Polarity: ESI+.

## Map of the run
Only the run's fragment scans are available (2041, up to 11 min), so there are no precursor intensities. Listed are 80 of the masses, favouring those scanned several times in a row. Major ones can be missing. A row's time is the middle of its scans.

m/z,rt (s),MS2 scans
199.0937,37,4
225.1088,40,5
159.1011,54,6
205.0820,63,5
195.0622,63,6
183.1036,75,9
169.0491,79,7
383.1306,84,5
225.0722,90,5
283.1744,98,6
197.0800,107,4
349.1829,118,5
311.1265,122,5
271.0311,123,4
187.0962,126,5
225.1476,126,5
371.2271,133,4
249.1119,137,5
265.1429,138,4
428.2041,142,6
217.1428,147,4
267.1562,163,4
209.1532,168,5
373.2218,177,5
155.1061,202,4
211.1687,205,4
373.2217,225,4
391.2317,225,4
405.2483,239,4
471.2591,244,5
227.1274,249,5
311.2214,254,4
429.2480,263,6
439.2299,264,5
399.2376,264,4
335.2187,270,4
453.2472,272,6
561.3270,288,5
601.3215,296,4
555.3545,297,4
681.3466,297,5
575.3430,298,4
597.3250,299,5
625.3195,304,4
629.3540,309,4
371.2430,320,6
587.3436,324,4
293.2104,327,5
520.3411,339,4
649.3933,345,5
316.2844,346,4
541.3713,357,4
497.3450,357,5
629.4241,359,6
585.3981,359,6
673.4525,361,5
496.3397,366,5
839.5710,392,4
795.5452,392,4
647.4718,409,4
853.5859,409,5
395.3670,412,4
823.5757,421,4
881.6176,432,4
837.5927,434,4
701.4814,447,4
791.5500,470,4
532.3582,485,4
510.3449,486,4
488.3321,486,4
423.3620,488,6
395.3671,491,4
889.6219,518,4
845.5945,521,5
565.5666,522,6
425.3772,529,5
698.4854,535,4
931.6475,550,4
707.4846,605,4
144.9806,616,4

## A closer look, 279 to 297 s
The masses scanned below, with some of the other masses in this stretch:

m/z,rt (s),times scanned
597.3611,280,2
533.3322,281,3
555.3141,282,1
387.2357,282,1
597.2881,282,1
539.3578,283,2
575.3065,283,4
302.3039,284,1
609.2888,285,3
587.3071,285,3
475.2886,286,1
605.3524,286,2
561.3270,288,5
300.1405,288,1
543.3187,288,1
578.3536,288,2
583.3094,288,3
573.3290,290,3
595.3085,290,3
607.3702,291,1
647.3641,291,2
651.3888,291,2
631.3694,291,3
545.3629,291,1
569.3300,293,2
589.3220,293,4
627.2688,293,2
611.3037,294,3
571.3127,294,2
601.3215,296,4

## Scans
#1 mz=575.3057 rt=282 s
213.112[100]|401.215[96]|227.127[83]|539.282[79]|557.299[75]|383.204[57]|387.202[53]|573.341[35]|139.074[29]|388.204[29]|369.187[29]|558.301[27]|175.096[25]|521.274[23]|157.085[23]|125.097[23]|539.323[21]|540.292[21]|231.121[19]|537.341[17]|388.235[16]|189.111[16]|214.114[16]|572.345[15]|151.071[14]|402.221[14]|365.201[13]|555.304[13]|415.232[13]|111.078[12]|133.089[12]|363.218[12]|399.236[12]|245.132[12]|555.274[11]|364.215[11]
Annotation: Tentative composition C28H47O12+.
Peak formulas, by exact mass:
- 540.292 = C28H44O10+•
- 539.282 = C28H43O10+ loss of 2 H2O
- 521.274 = C28H41O9+ loss of 3 H2O
- 415.232 = C21H35O8+
- 402.221 = C20H34O8+•
- 401.215 = C20H33O8+
- 399.236 = C21H35O7+
- 383.204 = C20H31O7+
- 245.132 = C19H17+
- 231.121 = C11H19O5+
- 227.127 = C12H19O4+
- 213.112 = C11H17O4+
- 189.111 = C9H17O4+
- 175.096 = C8H15O4+
- 157.085 = C8H13O3+
- 139.074 = C8H11O2+

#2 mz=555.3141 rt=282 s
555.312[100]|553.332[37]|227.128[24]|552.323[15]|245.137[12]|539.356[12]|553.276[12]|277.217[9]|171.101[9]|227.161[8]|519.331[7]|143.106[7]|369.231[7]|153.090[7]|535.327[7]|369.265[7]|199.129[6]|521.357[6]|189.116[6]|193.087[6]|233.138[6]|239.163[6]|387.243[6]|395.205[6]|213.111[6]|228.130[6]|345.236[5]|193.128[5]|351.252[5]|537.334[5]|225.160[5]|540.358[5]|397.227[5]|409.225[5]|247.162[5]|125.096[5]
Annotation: Tentative composition C27H48NaO10+. This ion alone may not settle the call.

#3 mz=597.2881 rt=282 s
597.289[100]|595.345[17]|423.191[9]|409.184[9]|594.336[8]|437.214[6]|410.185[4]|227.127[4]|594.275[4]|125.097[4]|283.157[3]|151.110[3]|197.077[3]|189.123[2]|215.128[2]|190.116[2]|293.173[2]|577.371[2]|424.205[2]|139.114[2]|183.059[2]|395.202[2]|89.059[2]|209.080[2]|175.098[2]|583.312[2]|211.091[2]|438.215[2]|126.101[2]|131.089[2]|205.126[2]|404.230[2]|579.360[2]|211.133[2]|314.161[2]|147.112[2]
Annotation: Tentative composition C28H46NaO12+. This scan alone may not settle the call.

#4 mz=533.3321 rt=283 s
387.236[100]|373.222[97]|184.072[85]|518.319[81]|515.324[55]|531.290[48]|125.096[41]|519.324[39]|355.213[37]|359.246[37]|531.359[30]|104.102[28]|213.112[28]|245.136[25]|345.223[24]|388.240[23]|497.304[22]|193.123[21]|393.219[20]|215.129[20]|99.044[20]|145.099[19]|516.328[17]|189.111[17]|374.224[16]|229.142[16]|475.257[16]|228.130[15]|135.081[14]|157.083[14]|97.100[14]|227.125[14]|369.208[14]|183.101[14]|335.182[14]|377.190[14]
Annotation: Fragments with one fitting formula: 135.081 C9H11O+, 125.096 C8H13O+, 99.044 C5H7O2+, 97.100 C7H13+. No confident formula. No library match.

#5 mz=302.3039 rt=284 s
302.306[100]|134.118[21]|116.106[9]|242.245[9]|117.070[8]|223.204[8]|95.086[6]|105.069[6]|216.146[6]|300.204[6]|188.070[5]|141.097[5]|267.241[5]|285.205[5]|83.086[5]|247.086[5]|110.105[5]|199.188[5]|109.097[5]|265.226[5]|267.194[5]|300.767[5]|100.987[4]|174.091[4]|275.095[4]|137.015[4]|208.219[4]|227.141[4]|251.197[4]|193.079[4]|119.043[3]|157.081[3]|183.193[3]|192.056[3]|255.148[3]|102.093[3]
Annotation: Fragments with one fitting formula: 116.106 C6H14NO+, 95.086 C7H11+. No confident formula. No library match.

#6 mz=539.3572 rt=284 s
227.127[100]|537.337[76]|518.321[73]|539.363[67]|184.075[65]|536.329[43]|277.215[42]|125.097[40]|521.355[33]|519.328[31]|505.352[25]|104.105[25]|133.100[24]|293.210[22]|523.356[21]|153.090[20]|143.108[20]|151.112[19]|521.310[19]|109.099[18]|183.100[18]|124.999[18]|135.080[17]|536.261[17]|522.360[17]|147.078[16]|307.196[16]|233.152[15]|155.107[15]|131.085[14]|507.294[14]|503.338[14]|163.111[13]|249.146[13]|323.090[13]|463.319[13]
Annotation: Fragments with one fitting formula: 163.111 C11H15O+, 135.080 C9H11O+, 131.085 C10H11+. No confident formula. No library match.

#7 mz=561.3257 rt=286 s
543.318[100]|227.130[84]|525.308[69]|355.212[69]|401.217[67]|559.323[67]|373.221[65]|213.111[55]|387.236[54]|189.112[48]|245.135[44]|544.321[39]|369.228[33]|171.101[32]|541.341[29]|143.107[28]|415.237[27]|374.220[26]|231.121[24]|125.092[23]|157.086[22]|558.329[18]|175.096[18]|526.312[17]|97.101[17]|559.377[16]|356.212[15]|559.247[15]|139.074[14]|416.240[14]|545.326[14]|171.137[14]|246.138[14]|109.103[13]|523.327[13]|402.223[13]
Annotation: The ion is C28H49O11+. This scan alone may not settle the call.

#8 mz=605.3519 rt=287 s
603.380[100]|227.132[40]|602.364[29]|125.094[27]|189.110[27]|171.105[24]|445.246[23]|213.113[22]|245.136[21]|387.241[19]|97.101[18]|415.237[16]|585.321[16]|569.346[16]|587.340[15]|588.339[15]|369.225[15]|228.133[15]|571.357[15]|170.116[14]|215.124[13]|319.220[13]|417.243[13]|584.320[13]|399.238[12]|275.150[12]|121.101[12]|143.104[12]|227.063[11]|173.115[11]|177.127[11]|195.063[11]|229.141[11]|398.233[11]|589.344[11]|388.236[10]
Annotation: Tentative composition C30H53O12+. This scan alone may not settle the call. Some main peaks are unassigned, so the spectrum may be mixed.

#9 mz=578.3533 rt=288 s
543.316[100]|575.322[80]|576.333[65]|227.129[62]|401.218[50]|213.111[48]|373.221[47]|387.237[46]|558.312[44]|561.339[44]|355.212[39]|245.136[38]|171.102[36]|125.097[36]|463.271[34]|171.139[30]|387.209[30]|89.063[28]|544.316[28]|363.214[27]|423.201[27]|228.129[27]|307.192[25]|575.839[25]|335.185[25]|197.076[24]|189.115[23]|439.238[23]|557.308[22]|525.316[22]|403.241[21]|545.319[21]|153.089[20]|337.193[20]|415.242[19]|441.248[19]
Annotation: The ion is C28H52NO11+. This scan alone may not settle the call.

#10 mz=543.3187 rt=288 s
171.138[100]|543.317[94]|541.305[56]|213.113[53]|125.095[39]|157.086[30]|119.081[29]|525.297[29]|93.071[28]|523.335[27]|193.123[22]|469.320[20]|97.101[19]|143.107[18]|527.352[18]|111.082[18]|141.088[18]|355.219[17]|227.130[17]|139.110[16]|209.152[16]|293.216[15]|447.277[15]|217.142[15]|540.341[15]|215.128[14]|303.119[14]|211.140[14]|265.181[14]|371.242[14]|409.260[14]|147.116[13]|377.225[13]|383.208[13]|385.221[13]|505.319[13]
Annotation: Fragments with one fitting formula: 171.138 C10H19O2+, 157.086 C8H13O3+, 147.116 C11H15+, 119.081 C4H11N2O2+, 97.101 C7H13+. No confident formula. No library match.

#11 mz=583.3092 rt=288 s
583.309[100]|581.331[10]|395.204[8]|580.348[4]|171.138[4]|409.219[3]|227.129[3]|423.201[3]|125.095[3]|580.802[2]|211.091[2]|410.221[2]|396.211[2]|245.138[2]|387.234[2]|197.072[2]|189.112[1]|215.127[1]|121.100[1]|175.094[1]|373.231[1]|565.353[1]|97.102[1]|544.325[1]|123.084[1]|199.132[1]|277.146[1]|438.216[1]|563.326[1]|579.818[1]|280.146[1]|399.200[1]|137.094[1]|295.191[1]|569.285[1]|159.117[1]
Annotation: The ion is C28H48NaO11+. This ion alone may not settle the call.

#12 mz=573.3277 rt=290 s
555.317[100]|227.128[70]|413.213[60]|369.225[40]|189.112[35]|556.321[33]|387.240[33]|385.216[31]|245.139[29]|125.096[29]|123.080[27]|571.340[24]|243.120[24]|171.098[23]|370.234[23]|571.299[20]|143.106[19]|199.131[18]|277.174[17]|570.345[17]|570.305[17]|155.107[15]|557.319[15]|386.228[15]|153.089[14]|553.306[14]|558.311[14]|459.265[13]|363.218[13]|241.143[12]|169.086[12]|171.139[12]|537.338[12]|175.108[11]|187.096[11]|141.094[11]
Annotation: Tentative composition C29H49O11+. This ion alone may not settle the call.

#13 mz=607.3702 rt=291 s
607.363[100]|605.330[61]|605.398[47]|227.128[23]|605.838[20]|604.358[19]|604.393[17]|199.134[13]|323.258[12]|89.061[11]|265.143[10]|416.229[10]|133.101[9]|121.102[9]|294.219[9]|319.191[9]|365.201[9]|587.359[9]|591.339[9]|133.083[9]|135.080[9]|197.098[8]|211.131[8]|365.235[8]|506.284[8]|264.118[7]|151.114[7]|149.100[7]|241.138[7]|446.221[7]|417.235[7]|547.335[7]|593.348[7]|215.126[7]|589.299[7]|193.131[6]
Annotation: Fragments with one fitting formula: 135.080 C9H11O+, 133.101 C10H13+. No confident formula. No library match.

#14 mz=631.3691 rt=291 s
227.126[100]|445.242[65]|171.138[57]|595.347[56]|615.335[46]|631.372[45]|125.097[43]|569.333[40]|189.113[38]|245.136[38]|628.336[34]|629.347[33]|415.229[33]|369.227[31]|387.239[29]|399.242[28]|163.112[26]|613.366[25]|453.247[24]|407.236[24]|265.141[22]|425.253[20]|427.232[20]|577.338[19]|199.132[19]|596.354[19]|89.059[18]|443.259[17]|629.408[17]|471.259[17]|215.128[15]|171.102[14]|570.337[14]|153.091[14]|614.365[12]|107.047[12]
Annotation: Tentative composition C32H55O12+. This scan alone may not settle the call.

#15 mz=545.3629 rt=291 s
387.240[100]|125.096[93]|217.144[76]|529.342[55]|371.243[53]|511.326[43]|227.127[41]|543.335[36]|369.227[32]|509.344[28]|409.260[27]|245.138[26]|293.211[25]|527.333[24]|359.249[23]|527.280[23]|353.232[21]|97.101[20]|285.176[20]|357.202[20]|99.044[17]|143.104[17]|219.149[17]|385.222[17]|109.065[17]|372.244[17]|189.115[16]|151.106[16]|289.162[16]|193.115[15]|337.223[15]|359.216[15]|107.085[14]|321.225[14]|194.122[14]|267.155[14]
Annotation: Fragments with one fitting formula: 125.096 C8H13O+, 107.085 C8H11+, 99.044 C5H7O2+, 97.101 C7H13+. No confident formula. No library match.

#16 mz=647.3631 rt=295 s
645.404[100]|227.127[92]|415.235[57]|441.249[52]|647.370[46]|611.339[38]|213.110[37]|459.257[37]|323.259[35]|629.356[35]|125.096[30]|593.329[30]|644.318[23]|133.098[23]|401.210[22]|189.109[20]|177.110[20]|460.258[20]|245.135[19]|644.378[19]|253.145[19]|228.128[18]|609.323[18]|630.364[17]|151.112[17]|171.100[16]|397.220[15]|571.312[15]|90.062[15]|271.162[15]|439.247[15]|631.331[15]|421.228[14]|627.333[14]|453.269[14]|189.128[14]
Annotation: Neutral losses: 2 H2O to 611.339, 3 H2O to 593.329. Fragments with one fitting formula: 125.096 C8H13O+. No confident formula. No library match.

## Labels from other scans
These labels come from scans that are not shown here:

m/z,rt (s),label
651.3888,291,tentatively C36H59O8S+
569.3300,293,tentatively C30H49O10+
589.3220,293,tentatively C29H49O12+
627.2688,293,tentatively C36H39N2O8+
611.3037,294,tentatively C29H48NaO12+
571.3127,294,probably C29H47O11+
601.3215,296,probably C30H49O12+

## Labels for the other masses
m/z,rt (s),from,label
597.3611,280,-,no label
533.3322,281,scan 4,no label
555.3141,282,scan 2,tentatively C27H48NaO10+
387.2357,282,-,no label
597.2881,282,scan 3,tentatively C28H46NaO12+
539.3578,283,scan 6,no label
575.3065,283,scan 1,tentatively C28H47O12+
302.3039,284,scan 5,no label
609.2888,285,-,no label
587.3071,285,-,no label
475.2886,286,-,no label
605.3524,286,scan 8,tentatively C30H53O12+ (the spectrum may be mixed)
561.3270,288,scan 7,probably C28H49O11+
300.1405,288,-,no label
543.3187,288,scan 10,no label
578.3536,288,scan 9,probably C28H52NO11+
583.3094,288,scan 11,probably C28H48NaO11+
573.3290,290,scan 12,tentatively C29H49O11+
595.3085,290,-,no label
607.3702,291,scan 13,no label
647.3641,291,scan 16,no label
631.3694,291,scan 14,tentatively C32H55O12+
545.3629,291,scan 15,no label